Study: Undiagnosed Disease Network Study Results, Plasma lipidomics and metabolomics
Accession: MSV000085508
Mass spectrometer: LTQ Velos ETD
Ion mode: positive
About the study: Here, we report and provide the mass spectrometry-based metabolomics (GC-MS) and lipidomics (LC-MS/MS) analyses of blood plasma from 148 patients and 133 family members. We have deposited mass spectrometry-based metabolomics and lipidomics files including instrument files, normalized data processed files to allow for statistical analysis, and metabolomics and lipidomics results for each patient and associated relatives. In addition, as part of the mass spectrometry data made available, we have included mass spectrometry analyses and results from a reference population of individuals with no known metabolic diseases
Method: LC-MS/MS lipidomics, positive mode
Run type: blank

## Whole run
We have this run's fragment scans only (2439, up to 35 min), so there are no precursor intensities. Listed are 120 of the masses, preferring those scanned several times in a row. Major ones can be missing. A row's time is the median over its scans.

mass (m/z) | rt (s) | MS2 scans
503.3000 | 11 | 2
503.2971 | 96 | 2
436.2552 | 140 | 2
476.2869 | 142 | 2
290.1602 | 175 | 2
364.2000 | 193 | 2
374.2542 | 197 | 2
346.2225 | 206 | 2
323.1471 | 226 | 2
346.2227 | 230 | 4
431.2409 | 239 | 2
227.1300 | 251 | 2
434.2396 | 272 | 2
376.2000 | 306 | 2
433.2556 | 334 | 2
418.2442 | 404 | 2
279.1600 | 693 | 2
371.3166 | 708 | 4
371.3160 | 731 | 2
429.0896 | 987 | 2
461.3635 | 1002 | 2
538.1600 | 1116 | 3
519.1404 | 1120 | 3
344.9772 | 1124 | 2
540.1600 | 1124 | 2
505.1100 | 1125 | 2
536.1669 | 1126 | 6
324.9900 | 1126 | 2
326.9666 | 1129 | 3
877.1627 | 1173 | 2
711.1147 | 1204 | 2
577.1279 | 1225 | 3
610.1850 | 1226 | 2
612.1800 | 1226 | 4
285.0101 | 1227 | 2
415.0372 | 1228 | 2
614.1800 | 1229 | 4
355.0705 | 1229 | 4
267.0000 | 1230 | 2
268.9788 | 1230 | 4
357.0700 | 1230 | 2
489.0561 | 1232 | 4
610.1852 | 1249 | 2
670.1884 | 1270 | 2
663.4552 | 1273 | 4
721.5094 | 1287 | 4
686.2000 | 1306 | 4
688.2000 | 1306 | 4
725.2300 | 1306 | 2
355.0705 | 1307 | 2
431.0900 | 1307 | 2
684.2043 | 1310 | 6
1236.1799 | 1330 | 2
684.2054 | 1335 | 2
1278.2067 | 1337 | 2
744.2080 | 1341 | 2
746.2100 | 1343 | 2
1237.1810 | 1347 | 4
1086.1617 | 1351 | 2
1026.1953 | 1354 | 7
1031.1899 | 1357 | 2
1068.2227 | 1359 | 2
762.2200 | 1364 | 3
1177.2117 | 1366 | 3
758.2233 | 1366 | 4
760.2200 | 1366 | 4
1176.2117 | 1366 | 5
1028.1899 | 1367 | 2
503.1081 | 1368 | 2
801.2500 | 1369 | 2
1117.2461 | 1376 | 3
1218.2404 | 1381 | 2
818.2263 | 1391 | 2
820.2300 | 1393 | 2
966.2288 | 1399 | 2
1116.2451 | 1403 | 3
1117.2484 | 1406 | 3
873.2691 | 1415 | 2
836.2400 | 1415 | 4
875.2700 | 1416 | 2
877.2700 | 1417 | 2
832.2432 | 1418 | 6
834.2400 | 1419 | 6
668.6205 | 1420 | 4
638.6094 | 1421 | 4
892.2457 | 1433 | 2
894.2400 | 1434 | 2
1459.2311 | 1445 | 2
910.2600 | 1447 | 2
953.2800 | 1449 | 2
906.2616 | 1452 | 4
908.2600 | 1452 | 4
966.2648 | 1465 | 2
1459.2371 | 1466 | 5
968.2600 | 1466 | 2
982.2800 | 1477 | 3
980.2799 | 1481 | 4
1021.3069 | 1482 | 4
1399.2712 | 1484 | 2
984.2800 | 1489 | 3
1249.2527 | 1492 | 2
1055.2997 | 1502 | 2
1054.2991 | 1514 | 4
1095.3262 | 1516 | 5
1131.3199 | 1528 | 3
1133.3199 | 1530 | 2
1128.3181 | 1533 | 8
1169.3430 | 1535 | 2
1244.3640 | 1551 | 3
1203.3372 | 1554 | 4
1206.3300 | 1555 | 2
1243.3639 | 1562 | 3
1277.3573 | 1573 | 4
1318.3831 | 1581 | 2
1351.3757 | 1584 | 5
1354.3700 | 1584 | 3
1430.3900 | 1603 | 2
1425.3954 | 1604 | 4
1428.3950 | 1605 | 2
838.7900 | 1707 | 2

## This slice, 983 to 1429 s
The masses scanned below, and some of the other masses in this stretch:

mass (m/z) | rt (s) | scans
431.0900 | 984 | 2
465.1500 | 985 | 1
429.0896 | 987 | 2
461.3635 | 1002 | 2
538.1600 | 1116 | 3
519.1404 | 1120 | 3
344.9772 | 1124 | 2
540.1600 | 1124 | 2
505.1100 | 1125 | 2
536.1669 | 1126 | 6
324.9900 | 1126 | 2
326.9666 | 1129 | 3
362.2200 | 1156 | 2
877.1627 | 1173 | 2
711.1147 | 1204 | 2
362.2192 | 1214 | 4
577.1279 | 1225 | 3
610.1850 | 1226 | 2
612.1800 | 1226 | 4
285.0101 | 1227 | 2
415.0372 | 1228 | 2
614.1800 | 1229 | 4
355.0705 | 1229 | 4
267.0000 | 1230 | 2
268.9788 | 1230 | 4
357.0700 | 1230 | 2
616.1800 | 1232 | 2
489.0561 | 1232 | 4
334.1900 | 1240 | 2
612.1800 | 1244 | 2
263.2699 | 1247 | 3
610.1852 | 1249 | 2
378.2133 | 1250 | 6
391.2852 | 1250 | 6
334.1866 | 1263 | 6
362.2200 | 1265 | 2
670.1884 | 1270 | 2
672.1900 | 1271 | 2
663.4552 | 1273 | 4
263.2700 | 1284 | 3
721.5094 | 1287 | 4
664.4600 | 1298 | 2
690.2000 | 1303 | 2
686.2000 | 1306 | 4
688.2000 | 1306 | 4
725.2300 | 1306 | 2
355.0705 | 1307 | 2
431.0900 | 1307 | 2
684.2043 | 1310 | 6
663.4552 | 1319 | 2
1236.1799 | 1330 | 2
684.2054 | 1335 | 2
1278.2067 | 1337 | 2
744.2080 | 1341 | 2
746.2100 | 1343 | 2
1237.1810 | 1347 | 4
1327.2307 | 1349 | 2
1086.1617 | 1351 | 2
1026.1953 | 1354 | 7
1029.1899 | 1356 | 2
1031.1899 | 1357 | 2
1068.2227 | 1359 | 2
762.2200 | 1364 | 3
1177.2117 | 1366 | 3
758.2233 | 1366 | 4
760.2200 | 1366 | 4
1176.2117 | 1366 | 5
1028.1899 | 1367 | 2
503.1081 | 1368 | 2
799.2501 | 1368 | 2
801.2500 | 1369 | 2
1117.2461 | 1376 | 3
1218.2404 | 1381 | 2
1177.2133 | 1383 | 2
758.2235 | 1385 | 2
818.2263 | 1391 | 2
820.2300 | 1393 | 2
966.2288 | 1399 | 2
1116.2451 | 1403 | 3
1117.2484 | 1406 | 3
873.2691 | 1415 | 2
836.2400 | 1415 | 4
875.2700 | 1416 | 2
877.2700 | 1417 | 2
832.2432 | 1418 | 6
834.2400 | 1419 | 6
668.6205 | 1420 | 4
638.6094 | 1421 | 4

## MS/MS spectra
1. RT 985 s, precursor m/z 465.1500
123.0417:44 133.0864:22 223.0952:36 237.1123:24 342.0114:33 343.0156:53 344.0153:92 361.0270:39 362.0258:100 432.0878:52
By mass alone: 133.0864 C6H13O3+.

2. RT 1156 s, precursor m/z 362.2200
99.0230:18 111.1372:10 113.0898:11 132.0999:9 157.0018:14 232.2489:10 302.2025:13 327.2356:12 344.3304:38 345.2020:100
Ion formula C17H32NO7+; adduct and structure open. A better scan would help confirm this.

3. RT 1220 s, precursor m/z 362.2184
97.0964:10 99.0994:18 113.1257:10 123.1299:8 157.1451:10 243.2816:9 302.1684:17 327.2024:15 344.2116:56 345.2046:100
Ion formula C17H32NO7+; adduct and structure open. A better scan would help confirm this.

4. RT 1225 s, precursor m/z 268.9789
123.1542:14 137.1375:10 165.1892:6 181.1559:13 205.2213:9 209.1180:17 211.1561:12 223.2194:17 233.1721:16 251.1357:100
Reads as inorganic or metal-containing ion. A better scan would help confirm this.

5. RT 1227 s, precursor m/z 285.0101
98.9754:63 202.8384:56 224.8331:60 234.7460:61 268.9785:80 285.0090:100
Reads as inorganic or metal-containing ion.

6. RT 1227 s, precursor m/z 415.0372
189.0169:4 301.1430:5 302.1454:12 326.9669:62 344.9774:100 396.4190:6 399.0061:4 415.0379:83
Reads as inorganic or metal-containing ion.

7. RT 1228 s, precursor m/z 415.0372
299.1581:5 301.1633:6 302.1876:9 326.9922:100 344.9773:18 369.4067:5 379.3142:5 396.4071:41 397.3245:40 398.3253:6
Reads as inorganic or metal-containing ion. A better scan would help confirm this.

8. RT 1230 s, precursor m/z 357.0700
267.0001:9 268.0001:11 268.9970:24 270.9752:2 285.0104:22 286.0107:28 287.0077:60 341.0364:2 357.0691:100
Candidate ion formulas, none certain: C15H12F3N2O5+ 0.24.

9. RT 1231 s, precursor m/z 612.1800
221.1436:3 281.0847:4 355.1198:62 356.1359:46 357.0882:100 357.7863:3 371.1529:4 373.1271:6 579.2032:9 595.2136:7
Reads as siloxane background ion. A better scan would help confirm this.

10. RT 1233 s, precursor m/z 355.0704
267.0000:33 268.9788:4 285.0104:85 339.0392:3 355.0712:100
Reads as siloxane background ion.

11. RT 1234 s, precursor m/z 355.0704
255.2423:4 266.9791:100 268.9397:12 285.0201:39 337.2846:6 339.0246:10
Reads as siloxane background ion. A better scan would help confirm this.

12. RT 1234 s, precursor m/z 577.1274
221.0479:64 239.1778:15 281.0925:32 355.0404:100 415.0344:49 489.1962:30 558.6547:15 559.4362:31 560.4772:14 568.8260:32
Reads as siloxane background ion. A better scan would help confirm this.

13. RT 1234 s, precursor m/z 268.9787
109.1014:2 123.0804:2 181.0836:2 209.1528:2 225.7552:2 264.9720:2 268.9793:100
Reads as inorganic or metal-containing ion. A better scan would help confirm this.

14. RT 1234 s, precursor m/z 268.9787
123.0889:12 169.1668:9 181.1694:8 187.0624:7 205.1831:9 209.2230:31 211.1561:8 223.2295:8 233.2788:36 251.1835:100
Reads as inorganic or metal-containing ion. A better scan would help confirm this.

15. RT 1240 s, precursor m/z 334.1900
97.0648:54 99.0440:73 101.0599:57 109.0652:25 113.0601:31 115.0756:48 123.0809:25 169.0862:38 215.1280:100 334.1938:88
By mass alone: 123.0809 C8H11O+, 115.0756 C6H11O2+, 113.0601 C6H9O2+, 109.0652 C7H9O+, 101.0599 C5H9O2+.

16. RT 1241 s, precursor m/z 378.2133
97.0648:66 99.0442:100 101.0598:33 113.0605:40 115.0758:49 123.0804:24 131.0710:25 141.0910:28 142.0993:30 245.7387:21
Best ion formula, uncertain: C17H32NO8+. A better scan would help confirm this.
Fragment ions: m/z 97.0648 C6H9O+; m/z 99.0442 C5H7O2+; m/z 101.0598 C5H9O2+; m/z 113.0605 C6H9O2+; m/z 115.0758 C6H11O2+; m/z 123.0804 C8H11O+; m/z 131.0710 C6H11O3+; m/z 141.0910 C8H13O2+

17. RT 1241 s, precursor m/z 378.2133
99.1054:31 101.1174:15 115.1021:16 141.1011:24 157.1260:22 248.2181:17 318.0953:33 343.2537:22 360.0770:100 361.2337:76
Best ion formula, uncertain: C17H32NO8+. A better scan would help confirm this.

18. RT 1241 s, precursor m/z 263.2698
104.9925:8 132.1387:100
Best ion formula, uncertain: C14H35N2O2+.
Fragment ions: m/z 132.1387 C7H18NO+

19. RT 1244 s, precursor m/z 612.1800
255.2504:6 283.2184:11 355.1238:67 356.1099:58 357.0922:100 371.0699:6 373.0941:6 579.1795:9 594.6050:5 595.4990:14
Reads as siloxane background ion. A better scan would help confirm this.

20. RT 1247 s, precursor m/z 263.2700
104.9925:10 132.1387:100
Best ion formula, uncertain: C14H35N2O2+.
Fragment ions: m/z 132.1387 C7H18NO+

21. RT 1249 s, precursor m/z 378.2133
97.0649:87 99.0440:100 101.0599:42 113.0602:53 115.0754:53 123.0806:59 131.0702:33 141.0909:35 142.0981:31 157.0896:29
Best ion formula, uncertain: C17H32NO8+. A better scan would help confirm this.
Fragment ions: m/z 97.0649 C6H9O+; m/z 99.0440 C5H7O2+; m/z 101.0599 C5H9O2+; m/z 113.0602 C6H9O2+; m/z 115.0754 C6H11O2+; m/z 123.0806 C8H11O+; m/z 131.0702 C6H11O3+; m/z 141.0909 C8H13O2+; m/z 157.0896 C11H11N+•

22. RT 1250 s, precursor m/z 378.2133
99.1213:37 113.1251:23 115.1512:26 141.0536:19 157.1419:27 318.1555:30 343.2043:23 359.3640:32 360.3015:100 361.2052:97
Best ion formula, uncertain: C17H32NO8+. A better scan would help confirm this. Some main peaks are unassigned, so the spectrum may be mixed.

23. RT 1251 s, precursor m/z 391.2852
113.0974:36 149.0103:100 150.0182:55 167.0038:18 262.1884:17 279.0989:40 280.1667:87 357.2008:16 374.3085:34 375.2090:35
Best ion formula, uncertain: C24H39O4+. Some main peaks are unassigned, so the spectrum may be mixed.

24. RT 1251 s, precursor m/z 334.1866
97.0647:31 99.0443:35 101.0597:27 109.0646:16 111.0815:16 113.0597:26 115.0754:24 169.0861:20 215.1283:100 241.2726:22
Best ion formula, uncertain: C15H28NO7+. The call may need more than this one scan.
Fragment ions: m/z 97.0647 C6H9O+; m/z 99.0443 C5H7O2+; m/z 101.0597 C5H9O2+; m/z 109.0646 C7H9O+; m/z 111.0815 C7H11O+; m/z 113.0597 C6H9O2+; m/z 115.0754 C6H11O2+; m/z 169.0861 C9H13O3+; m/z 215.1283 C11H19O4+

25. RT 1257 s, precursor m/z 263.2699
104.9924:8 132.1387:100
Best ion formula, uncertain: C14H35N2O2+.
Fragment ions: m/z 132.1387 C7H18NO+

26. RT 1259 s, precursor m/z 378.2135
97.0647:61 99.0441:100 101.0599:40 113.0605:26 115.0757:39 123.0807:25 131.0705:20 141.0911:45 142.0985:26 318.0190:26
Best ion formula, uncertain: C17H32NO8+. A better scan would help confirm this.
Fragment ions: m/z 97.0647 C6H9O+; m/z 99.0441 C5H7O2+; m/z 101.0599 C5H9O2+; m/z 113.0605 C6H9O2+; m/z 115.0757 C6H11O2+; m/z 123.0807 C8H11O+; m/z 131.0705 C6H11O3+; m/z 141.0911 C8H13O2+

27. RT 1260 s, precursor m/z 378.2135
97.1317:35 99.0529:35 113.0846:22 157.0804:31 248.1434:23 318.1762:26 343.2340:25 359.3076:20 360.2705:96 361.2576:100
Best ion formula, uncertain: C17H32NO8+. A better scan would help confirm this. Some main peaks are unassigned, so the spectrum may be mixed.

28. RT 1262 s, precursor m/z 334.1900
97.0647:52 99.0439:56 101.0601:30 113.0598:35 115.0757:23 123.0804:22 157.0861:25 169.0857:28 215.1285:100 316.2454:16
By mass alone: 115.0757 C6H11O2+, 101.0601 C5H9O2+.

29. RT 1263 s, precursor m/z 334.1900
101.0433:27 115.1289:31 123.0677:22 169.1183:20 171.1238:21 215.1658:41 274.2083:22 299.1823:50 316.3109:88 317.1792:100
By mass alone: 171.1238 C7H15N4O+.

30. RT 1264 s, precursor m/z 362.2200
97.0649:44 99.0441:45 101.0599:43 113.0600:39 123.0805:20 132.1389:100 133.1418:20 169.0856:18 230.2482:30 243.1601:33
Best ion formula, uncertain: C17H32NO7+. A better scan would help confirm this.
Fragment ions: m/z 97.0649 C6H9O+; m/z 99.0441 C5H7O2+; m/z 101.0599 C5H9O2+; m/z 113.0600 C6H9O2+; m/z 123.0805 C8H11O+; m/z 169.0856 C9H13O3+; m/z 230.2482 C14H32NO+; m/z 243.1601 C13H23O4+

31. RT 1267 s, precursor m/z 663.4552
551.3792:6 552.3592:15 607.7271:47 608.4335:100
Likely Tris(2,4-di-tert-butylphenyl)phosphate, CC(C)(C)c1ccc(OP(=O)(Oc2ccc(C(C)(C)C)cc2C(C)(C)C)Oc2ccc(C(C)(C)C)cc2C(C)(C)C)c(C(C)(C)C)c1 (C42H63O4P, [M+H]+). Class: Organic phosphoric acids and derivatives. A better scan would help confirm this.
Ranked candidates for C42H63O4P [M+H]+: Tris(2,4-di-tert-butylphenyl)phosphate, CC(C)(C)c1ccc(OP(=O)(Oc2ccc(C(C)(C)C)cc2C(C)(C)C)Oc2ccc(C(C)(C)C)cc2C(C)(C)C)c(C(C)(C)C)c1 (77%); something else (23%)
Fragment ions: m/z 608.4335 C39H61O3P+•

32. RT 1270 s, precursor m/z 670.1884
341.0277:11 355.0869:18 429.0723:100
Reads as siloxane background ion. A better scan would help confirm this.

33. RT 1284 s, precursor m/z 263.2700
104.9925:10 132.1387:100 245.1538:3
Best ion formula, uncertain: C14H35N2O2+.
Fragment ions: m/z 132.1387 C7H18NO+

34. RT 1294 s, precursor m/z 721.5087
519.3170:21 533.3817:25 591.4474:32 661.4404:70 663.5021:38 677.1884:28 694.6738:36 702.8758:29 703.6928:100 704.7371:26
Best ion formula, uncertain: C38H73O12+. A better scan would help confirm this.

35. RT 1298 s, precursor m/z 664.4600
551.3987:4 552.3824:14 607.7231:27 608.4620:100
Best ion formula, uncertain: C42H64O4P+. What was isolated is the M+1 isotope of that ion.

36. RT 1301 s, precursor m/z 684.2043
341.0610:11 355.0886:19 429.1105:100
Reads as siloxane background ion. A better scan would help confirm this.

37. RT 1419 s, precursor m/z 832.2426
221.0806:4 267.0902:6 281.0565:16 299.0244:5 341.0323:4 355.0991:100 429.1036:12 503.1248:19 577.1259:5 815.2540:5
Reads as siloxane background ion. A better scan would help confirm this.

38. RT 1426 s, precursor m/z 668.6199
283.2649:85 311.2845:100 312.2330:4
Best ion formula, uncertain: C41H82NO5+.

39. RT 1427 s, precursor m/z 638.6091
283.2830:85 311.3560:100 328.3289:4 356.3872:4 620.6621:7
Likely CCCCCCCCCCCCCCCCCC(=O)OCC[N+](C)(C)CCOC(=O)CCCCCCCCCCCCCCC or a close isomer (C40H80NO4, [M]+). A better scan would help confirm this.

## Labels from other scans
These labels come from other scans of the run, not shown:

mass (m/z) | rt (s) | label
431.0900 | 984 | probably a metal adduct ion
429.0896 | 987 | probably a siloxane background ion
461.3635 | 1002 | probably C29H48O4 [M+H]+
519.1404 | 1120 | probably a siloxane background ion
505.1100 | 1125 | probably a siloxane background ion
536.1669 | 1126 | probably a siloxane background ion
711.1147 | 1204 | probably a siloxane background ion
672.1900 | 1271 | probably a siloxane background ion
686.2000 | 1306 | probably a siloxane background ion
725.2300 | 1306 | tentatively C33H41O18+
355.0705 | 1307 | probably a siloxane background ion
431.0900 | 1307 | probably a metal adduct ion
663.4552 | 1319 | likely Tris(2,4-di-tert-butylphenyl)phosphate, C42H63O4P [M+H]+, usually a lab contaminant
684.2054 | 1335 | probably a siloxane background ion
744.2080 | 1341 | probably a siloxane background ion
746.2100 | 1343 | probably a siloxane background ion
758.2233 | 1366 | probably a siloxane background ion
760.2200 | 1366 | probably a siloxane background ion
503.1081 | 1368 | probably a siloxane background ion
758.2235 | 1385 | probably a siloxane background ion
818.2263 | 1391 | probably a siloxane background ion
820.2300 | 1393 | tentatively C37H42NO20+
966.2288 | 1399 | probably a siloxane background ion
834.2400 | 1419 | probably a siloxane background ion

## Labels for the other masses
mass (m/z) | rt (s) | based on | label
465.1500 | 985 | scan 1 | unknown
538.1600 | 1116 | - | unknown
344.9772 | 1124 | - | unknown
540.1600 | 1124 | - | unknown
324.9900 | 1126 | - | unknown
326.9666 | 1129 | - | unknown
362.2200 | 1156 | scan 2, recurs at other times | probably C17H32NO7+ (perhaps background, or a peak's tail)
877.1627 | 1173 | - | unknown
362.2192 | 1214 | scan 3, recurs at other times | probably C17H32NO7+ (perhaps background, or a peak's tail)
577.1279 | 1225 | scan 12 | probably a siloxane background ion
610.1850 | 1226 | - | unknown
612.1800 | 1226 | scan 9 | probably a siloxane background ion
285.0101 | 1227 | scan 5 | probably an inorganic or metal-containing ion
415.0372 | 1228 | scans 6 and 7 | probably an inorganic or metal-containing ion
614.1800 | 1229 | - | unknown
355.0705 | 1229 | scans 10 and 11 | probably a siloxane background ion
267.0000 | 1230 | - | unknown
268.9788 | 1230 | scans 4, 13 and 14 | probably an inorganic or metal-containing ion
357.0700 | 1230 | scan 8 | unknown
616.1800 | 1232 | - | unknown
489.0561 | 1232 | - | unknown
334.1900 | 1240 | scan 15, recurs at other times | unknown (perhaps background, or a peak's tail)
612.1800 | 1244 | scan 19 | probably a siloxane background ion
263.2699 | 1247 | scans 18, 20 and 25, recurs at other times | tentatively C14H35N2O2+ (perhaps background, or a peak's tail)
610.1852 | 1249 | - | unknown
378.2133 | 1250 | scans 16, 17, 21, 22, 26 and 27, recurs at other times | tentatively C17H32NO8+ (perhaps background, or a peak's tail)
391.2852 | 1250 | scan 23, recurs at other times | tentatively C24H39O4+ (the spectrum may be mixed) (perhaps background, or a peak's tail)
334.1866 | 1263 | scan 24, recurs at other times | tentatively C15H28NO7+ (perhaps background, or a peak's tail)
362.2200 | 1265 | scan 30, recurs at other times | tentatively C17H32NO7+ (perhaps background, or a peak's tail)
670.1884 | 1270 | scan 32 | probably a siloxane background ion
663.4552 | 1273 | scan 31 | likely Tris(2,4-di-tert-butylphenyl)phosphate, C42H63O4P [M+H]+, usually a lab contaminant
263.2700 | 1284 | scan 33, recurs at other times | tentatively C14H35N2O2+ (perhaps background, or a peak's tail)
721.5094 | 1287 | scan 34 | tentatively C38H73O12+
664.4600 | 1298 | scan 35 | perhaps an isotope peak of C42H64O4P+
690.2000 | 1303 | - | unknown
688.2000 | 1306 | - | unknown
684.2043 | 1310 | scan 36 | probably a siloxane background ion
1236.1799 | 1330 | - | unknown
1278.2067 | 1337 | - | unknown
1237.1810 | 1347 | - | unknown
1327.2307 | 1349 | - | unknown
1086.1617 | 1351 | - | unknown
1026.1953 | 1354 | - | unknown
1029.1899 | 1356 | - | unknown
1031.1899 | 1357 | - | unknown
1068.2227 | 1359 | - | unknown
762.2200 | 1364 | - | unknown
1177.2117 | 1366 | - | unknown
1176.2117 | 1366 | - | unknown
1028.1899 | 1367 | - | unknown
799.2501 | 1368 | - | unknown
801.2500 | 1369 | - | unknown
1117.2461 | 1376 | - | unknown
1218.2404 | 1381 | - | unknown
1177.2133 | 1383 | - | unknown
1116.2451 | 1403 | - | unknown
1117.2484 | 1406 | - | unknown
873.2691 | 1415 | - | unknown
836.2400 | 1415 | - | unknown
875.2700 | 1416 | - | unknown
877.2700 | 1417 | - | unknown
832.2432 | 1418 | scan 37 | probably a siloxane background ion
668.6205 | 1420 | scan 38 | tentatively C41H82NO5+
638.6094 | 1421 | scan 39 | likely CCCCCCCCCCCCCCCCCC(=O)OCC[N+](C)(C)CCOC(=O)CCCCCCCCCCCCCCC or an isomer, C40H80NO4 [M]+, usually a lab contaminant